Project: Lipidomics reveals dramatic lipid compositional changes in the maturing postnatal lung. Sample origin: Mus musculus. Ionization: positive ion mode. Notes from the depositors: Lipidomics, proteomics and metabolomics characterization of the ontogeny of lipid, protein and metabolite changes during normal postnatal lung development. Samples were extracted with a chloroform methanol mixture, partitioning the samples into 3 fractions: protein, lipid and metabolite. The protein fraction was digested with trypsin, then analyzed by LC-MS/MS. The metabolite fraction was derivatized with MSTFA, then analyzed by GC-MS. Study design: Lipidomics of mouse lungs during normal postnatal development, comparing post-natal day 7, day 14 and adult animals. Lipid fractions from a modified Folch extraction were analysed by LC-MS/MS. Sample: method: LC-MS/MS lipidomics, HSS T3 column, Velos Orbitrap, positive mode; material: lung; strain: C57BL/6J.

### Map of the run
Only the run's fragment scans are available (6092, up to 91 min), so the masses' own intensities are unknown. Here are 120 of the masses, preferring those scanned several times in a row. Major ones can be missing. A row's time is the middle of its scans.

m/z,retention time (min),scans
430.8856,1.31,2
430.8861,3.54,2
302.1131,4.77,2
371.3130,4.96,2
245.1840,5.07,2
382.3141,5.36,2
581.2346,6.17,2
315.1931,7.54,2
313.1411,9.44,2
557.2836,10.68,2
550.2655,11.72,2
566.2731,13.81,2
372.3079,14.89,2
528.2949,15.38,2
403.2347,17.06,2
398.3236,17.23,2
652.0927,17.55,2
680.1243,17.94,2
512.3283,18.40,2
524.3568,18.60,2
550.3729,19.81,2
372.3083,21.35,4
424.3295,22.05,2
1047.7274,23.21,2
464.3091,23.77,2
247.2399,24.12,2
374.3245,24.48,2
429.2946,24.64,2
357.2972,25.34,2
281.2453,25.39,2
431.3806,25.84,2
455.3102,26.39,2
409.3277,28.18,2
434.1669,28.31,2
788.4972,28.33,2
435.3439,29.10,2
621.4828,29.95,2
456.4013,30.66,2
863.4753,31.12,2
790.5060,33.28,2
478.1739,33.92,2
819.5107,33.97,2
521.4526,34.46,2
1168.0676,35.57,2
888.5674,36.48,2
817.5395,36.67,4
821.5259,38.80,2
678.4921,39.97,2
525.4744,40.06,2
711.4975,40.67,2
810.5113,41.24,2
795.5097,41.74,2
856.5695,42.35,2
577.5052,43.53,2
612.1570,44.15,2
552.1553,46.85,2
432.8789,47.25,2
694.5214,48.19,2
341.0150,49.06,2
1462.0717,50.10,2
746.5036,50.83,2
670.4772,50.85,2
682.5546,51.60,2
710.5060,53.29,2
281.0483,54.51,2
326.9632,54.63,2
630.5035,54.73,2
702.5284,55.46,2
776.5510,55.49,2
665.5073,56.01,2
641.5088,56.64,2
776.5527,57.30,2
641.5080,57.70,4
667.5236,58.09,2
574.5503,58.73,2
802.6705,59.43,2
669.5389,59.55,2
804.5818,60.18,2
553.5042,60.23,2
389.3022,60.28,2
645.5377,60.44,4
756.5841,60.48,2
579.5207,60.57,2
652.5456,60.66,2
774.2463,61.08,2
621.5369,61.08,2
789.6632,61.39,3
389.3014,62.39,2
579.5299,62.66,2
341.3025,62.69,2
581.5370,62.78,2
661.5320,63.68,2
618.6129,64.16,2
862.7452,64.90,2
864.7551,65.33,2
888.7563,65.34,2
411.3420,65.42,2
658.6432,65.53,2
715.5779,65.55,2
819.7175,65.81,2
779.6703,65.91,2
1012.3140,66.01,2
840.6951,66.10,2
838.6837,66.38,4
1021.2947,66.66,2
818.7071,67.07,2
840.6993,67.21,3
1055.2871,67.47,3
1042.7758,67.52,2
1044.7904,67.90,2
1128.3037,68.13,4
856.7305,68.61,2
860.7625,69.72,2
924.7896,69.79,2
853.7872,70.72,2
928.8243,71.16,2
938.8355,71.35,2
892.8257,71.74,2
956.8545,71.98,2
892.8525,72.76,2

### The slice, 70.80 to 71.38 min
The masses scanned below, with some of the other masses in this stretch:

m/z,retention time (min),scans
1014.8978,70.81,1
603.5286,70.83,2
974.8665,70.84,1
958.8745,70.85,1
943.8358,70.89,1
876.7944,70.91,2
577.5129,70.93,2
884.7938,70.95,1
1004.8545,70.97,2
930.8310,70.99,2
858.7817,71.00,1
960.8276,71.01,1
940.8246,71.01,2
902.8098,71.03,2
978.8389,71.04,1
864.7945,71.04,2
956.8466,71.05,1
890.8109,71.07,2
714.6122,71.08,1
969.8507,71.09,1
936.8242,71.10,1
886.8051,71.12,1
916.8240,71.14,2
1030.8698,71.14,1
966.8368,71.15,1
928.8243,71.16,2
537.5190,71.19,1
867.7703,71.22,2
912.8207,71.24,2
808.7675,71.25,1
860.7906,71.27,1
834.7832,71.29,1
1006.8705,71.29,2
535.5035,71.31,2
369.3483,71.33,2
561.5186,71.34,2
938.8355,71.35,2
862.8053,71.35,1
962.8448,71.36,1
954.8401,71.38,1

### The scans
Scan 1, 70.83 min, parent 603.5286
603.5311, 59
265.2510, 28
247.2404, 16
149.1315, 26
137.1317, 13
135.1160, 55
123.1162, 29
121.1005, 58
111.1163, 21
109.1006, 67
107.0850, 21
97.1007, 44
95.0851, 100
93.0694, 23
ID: Composition C39H71O4+; not identified further. (p = 1.00). Class: Glycerolipids.
Annotated peaks:
603.5311 = C39H71O4+ (precursor)
265.2510 = C18H33O+
247.2404 = C18H31+
149.1315 = C11H17+
137.1317 = C10H17+
135.1160 = C10H15+
123.1162 = C9H15+
121.1005 = C9H13+
111.1163 = C8H15+
109.1006 = C8H13+
107.0850 = C8H11+
97.1007 = C7H13+
95.0851 = C7H11+
93.0694 = C7H9+

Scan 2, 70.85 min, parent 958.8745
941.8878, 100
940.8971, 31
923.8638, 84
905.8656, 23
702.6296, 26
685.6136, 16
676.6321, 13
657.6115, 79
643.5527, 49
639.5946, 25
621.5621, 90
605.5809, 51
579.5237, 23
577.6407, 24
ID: Composition C61H116NO6+; not identified further. A better scan would help confirm this.

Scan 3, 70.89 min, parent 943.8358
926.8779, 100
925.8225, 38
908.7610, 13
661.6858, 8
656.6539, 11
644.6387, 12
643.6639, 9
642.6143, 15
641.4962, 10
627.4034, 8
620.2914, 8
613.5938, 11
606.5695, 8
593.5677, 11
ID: Best ion formula, uncertain: C59H111N2O6+. Another ion of the same compound would help confirm this.

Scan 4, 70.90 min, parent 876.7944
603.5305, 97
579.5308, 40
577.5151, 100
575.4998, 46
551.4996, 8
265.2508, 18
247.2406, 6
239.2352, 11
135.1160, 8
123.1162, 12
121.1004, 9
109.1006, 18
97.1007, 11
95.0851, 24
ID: Lipid: TG 52:2 (C55H102O6, [M+NH4]+).
Annotated peaks:
603.5305 = C39H71O4+
579.5308 = C37H71O4+
577.5151 = C37H69O4+
575.4998 = C37H67O4+
551.4996 = C35H67O4+
265.2508 = C18H33O+
247.2406 = C18H31+
239.2352 = C16H31O+
135.1160 = C10H15+
123.1162 = C9H15+
121.1004 = C9H13+
109.1006 = C8H13+
97.1007 = C7H13+
95.0851 = C7H11+

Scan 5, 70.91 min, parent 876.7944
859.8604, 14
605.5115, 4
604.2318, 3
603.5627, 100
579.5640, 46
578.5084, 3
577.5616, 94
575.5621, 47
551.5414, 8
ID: Composition C55H106NO6+; not identified further. A better scan would help confirm this.

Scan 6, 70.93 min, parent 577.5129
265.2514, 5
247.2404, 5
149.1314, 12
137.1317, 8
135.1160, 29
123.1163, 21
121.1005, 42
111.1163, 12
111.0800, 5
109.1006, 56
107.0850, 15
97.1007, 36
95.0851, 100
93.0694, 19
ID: C37H69O4+; most likely C37H70O5 as [M+H-H2O]+. No structure assigned. (p = 0.95). Class: Glycerolipids.
Annotated peaks:
265.2514 = C18H33O+
247.2404 = C18H31+
149.1314 = C11H17+
137.1317 = C10H17+
135.1160 = C10H15+
123.1163 = C9H15+
121.1005 = C9H13+
111.1163 = C8H15+
111.0800 = C7H11O+
109.1006 = C8H13+
107.0850 = C8H11+
97.1007 = C7H13+
95.0851 = C7H11+
93.0694 = C7H9+

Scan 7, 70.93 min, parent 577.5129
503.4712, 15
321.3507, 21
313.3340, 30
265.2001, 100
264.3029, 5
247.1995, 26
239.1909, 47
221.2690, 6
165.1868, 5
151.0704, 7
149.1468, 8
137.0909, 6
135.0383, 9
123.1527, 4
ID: Composition C37H69O4+; not identified further. A better scan would help confirm this. Some main peaks are unassigned, so the spectrum may be mixed.

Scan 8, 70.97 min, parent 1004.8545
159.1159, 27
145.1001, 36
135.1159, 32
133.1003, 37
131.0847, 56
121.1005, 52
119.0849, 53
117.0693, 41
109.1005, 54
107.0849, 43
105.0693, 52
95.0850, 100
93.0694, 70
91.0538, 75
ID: Best ion formula, uncertain: C65H114NO6+.
Annotated peaks:
159.1159 = C12H15+
145.1001 = C11H13+
135.1159 = C10H15+
133.1003 = C10H13+
131.0847 = C10H11+
121.1005 = C9H13+
119.0849 = C9H11+
117.0693 = C9H9+
109.1005 = C8H13+
107.0849 = C8H11+
105.0693 = C8H9+
95.0850 = C7H11+
93.0694 = C7H9+
91.0538 = C7H7+

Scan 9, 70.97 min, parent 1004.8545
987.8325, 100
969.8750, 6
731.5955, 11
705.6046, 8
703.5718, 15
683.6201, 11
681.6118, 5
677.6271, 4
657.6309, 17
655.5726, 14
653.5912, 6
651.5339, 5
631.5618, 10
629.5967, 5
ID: Best ion formula, uncertain: C65H114NO6+.
Annotated peaks:
987.8325 = C65H111O6+ loss of NH3
731.5955 = C49H79O4+
703.5718 = C43H77NO6+•
683.6201 = C45H81NO3+•
681.6118 = C46H81O3+
657.6309 = C48H81+
651.5339 = C43H71O4+
631.5618 = C41H75O4+
629.5967 = C46H77+

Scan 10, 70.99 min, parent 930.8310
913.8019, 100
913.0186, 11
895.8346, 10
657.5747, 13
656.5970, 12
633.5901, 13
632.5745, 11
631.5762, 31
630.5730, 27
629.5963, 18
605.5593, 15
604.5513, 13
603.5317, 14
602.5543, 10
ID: Best ion formula, uncertain: C59H110NO6+. (p = 0.88) Class: Glycerolipids. What was isolated is the M+2 isotope of that ion.

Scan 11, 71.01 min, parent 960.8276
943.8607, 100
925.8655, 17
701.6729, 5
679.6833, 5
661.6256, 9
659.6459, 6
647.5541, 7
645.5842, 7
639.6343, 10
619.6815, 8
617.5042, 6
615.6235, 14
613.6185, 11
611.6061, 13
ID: Best ion formula, uncertain: C63H110NO5+. Another ion of the same compound would help confirm this. Some main peaks are unassigned, so the spectrum may be mixed.

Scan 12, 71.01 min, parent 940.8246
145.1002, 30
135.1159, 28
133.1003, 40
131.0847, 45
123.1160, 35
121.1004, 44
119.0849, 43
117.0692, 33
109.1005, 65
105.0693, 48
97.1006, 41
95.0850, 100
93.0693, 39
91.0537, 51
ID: C60H110NO6+; most likely C60H106O6 as [M+NH4]+. No structure assigned. (p = 0.99). Class: Glycerolipids.
Annotated peaks:
145.1002 = C11H13+
135.1159 = C10H15+
133.1003 = C10H13+
131.0847 = C10H11+
123.1160 = C9H15+
121.1004 = C9H13+
119.0849 = C9H11+
117.0692 = C9H9+
109.1005 = C8H13+
105.0693 = C8H9+
97.1006 = C7H13+
95.0850 = C7H11+
93.0693 = C7H9+
91.0537 = C7H7+

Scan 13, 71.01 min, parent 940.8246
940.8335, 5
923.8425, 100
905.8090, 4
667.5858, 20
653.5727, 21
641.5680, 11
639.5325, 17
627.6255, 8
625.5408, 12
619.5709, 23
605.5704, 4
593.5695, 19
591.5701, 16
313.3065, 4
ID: Best ion formula, uncertain: C60H110NO6+.

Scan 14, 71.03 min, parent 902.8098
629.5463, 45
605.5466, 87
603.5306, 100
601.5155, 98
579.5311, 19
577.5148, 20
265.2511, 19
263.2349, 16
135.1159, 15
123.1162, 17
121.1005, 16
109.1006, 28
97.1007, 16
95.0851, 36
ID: triacylglycerol; TG 54:3; C57H104O6; [M+NH4]+.
Annotated peaks:
629.5463 = C41H73O4+
605.5466 = C39H73O4+
603.5306 = C39H71O4+
601.5155 = C39H69O4+
579.5311 = C37H71O4+
577.5148 = C37H69O4+
265.2511 = C18H33O+
263.2349 = C18H31O+
135.1159 = C10H15+
123.1162 = C9H15+
121.1005 = C9H13+
109.1006 = C8H13+
97.1007 = C7H13+
95.0851 = C7H11+

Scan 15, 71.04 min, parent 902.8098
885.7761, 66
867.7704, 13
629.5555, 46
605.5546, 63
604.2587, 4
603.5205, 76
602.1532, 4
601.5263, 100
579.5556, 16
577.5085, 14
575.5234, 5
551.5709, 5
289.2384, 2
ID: Composition C57H108NO6+; not identified further. (p = 1.00). Class: Glycerolipids.
Annotated peaks:
603.5205 = C38H69NO4+•
551.5709 = C37H75O2+

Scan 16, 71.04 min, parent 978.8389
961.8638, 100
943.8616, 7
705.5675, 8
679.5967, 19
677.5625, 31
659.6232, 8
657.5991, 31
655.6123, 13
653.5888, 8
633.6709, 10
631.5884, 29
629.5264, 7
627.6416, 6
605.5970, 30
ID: Best ion formula, uncertain: C63H112NO6+.

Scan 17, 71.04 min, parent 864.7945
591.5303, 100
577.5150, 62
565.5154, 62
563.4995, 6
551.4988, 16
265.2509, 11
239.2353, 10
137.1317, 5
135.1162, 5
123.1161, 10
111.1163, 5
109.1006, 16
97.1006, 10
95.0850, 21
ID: Level 3: TG 51:1 | C54H102O6 | [M+NH4]+.
Annotated peaks:
591.5303 = C38H71O4+
577.5150 = C37H69O4+
565.5154 = C36H69O4+
563.4995 = C36H67O4+
551.4988 = C35H67O4+
265.2509 = C18H33O+
239.2353 = C16H31O+
137.1317 = C10H17+
135.1162 = C10H15+
123.1161 = C9H15+
111.1163 = C8H15+
109.1006 = C8H13+
97.1006 = C7H13+
95.0850 = C7H11+

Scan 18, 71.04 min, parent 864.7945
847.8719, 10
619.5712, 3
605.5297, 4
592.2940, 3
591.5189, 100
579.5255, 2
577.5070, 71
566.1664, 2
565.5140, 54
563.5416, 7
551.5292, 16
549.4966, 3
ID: Composition C54H106NO6+; not identified further. (p = 0.98). Class: Glycerolipids. A better scan would help confirm this.
Annotated peaks:
591.5189 = C37H69NO4+•
565.5140 = C36H69O4+

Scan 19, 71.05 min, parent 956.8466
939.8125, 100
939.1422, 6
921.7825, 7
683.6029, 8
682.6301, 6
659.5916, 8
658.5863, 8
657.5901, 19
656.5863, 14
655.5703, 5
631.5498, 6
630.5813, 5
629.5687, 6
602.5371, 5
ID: Best ion formula, uncertain: C61H112NO6+. What was isolated is the M+2 isotope of that ion.

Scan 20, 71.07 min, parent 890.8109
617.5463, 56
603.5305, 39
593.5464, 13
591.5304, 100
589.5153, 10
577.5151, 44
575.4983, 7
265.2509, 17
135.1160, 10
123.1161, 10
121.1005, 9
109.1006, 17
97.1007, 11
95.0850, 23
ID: Lipid: TG 53:2 (C56H104O6, [M+NH4]+). Only the total of carbons and double bonds is known.
Annotated peaks:
617.5463 = C40H73O4+
603.5305 = C39H71O4+
593.5464 = C38H73O4+
591.5304 = C38H71O4+
589.5153 = C38H69O4+
577.5151 = C37H69O4+
575.4983 = C37H67O4+
265.2509 = C18H33O+
135.1160 = C10H15+
123.1161 = C9H15+
121.1005 = C9H13+
109.1006 = C8H13+
97.1007 = C7H13+
95.0850 = C7H11+

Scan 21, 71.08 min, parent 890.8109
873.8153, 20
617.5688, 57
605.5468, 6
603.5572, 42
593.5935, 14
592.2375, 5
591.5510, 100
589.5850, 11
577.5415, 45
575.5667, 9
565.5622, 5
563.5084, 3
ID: Composition C56H108NO6+; not identified further. A better scan would help confirm this.

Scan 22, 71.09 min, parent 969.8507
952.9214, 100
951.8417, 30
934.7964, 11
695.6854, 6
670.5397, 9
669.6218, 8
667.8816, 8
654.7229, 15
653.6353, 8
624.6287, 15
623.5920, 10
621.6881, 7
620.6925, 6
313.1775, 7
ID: Best ion formula, uncertain: C61H113N2O6+. Another ion of the same compound would help confirm this. Some main peaks are unassigned, so the spectrum may be mixed.

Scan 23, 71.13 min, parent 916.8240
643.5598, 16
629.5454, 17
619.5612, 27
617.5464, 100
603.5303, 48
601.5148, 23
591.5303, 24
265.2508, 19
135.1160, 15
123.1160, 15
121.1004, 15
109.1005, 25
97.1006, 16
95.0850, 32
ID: Lipid: TG 55:3 (C58H106O6, [M+NH4]+). Sum composition; the individual chains are not resolved.
Annotated peaks:
643.5598 = C42H75O4+
629.5454 = C41H73O4+
619.5612 = C40H75O4+
617.5464 = C40H73O4+
603.5303 = C39H71O4+
601.5148 = C39H69O4+
591.5303 = C38H71O4+
265.2508 = C18H33O+
135.1160 = C10H15+
123.1160 = C9H15+
121.1004 = C9H13+
109.1005 = C8H13+
97.1006 = C7H13+
95.0850 = C7H11+

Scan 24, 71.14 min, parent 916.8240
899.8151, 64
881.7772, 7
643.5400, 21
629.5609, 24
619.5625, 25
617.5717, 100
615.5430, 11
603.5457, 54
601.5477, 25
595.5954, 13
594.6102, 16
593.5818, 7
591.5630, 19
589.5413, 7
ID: Best ion formula, uncertain: C58H110NO6+. A better scan would help confirm this.

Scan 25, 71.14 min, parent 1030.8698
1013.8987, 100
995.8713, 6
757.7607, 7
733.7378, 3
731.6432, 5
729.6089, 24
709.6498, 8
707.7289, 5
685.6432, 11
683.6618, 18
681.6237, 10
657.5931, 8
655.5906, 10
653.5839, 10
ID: Best ion formula, uncertain: C67H116NO6+. Some main peaks are unassigned, so the spectrum may be mixed.

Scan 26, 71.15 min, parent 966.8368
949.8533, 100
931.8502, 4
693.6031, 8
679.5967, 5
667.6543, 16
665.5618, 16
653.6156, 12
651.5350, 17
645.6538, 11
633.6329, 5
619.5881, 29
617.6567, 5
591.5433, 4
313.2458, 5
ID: Best ion formula, uncertain: C62H112NO6+. A better scan would help confirm this.

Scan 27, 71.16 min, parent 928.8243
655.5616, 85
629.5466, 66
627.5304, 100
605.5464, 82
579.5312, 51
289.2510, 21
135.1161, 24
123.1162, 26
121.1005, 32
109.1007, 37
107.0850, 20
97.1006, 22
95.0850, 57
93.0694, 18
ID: triacylglycerol; TG 56:4; C59H106O6; [M+NH4]+.
Annotated peaks:
655.5616 = C43H75O4+
629.5466 = C41H73O4+
627.5304 = C41H71O4+
605.5464 = C39H73O4+
579.5312 = C37H71O4+
289.2510 = C20H33O+
135.1161 = C10H15+
123.1162 = C9H15+
121.1005 = C9H13+
109.1007 = C8H13+
107.0850 = C8H11+
97.1006 = C7H13+
95.0850 = C7H11+
93.0694 = C7H9+

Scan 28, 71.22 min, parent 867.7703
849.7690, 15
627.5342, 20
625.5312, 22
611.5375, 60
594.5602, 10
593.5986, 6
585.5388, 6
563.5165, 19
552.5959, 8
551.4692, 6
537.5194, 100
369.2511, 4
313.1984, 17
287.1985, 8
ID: Best ion formula, uncertain: C57H103O5+. (p = 0.53). Class: Glycerolipids.
Annotated peaks:
611.5375 = C41H71O3+
593.5986 = C43H77+
563.5165 = C40H67O+
537.5194 = C35H69O3+
313.1984 = C17H29O5+
287.1985 = C19H27O2+

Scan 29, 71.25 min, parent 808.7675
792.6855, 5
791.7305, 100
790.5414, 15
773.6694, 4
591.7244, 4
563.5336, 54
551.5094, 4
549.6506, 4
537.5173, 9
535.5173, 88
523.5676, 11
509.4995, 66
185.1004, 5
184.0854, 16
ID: C51H102NO5+; most likely C51H98O5 as [M+NH4]+. No structure assigned.

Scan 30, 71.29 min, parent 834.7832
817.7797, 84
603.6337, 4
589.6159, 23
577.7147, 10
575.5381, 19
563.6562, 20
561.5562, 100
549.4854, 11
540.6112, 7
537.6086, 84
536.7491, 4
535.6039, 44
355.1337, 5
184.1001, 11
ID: Best ion formula, uncertain: C53H104NO5+.

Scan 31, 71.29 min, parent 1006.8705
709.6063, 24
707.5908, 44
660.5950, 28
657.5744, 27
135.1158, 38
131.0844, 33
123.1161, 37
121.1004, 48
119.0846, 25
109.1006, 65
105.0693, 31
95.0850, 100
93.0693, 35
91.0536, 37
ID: Lipid: TG 62:7 (C65H112O6, [M+NH4]+). Sum composition; the individual chains are not resolved.
Annotated peaks:
709.6063 = C47H81O4+
707.5908 = C47H79O4+
135.1158 = C10H15+
131.0844 = C10H11+
123.1161 = C9H15+
121.1004 = C9H13+
119.0846 = C9H11+
109.1006 = C8H13+
105.0693 = C8H9+
95.0850 = C7H11+
93.0693 = C7H9+
91.0536 = C7H7+

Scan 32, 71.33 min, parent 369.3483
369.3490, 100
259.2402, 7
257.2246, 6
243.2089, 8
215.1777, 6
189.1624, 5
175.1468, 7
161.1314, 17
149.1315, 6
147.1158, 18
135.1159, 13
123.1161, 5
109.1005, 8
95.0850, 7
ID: Composition C27H45+; not identified further. (p = 1.00). Class: Steroids and steroid derivatives.
Annotated peaks:
369.3490 = C27H45+ (precursor)
259.2402 = C19H31+ loss of C8H14
257.2246 = C19H29+ loss of C8H16
243.2089 = C18H27+ loss of C9H18
215.1777 = C16H23+ loss of C11H22
189.1624 = C14H21+ loss of C13H24
175.1468 = C13H19+ loss of C14H26
161.1314 = C12H17+
149.1315 = C11H17+
147.1158 = C11H15+
135.1159 = C10H15+
123.1161 = C9H15+
109.1005 = C8H13+
95.0850 = C7H11+

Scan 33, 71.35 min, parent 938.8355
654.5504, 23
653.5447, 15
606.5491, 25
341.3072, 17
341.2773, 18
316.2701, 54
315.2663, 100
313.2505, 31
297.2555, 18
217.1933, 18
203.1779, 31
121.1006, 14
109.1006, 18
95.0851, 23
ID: Low-mass fragments fit 121.1006 C9H13+, 109.1006 C8H13+, 95.0851 C7H11+. No formula scored well. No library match.

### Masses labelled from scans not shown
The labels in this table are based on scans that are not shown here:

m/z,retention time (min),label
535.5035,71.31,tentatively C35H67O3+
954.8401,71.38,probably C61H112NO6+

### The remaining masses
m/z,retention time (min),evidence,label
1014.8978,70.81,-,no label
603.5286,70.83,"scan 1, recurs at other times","C39H71O4+ (perhaps background, or a peak's tail)"
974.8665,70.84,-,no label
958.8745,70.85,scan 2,probably C61H116NO6+
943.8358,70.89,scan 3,tentatively C59H111N2O6+
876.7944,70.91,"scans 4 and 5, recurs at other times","TG 52:2, C55H102O6 [M+NH4]+ (perhaps background, or a peak's tail)"
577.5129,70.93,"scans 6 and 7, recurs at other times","probably C37H70O5 [M+H-H2O]+ (perhaps background, or a peak's tail)"
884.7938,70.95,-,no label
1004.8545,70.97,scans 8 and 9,tentatively C65H114NO6+
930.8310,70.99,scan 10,perhaps an isotope peak of C59H110NO6+
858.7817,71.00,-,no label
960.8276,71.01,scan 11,tentatively C63H110NO5+ (the spectrum may be mixed)
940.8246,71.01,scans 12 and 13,probably C60H106O6 [M+NH4]+
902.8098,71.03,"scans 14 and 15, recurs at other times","TG 54:3, C57H104O6 [M+NH4]+ (perhaps background, or a peak's tail)"
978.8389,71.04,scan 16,tentatively C63H112NO6+
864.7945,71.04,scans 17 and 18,"TG 51:1, C54H102O6 [M+NH4]+"
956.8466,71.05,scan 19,perhaps an isotope peak of C61H112NO6+
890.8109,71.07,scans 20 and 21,"TG 53:2, C56H104O6 [M+NH4]+"
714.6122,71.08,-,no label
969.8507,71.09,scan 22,tentatively C61H113N2O6+ (the spectrum may be mixed)
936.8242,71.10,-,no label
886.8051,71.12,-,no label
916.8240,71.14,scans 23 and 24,"TG 55:3, C58H106O6 [M+NH4]+"
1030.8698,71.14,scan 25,tentatively C67H116NO6+ (the spectrum may be mixed)
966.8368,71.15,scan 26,tentatively C62H112NO6+
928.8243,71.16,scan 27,"TG 56:4, C59H106O6 [M+NH4]+"
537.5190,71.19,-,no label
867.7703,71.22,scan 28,tentatively C57H103O5+
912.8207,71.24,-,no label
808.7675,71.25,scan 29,probably C51H98O5 [M+NH4]+
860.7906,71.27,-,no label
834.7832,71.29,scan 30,tentatively C53H104NO5+
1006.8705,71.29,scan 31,"TG 62:7, C65H112O6 [M+NH4]+"
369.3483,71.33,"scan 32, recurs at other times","C27H45+ (perhaps background, or a peak's tail)"
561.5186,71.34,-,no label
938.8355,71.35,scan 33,no label
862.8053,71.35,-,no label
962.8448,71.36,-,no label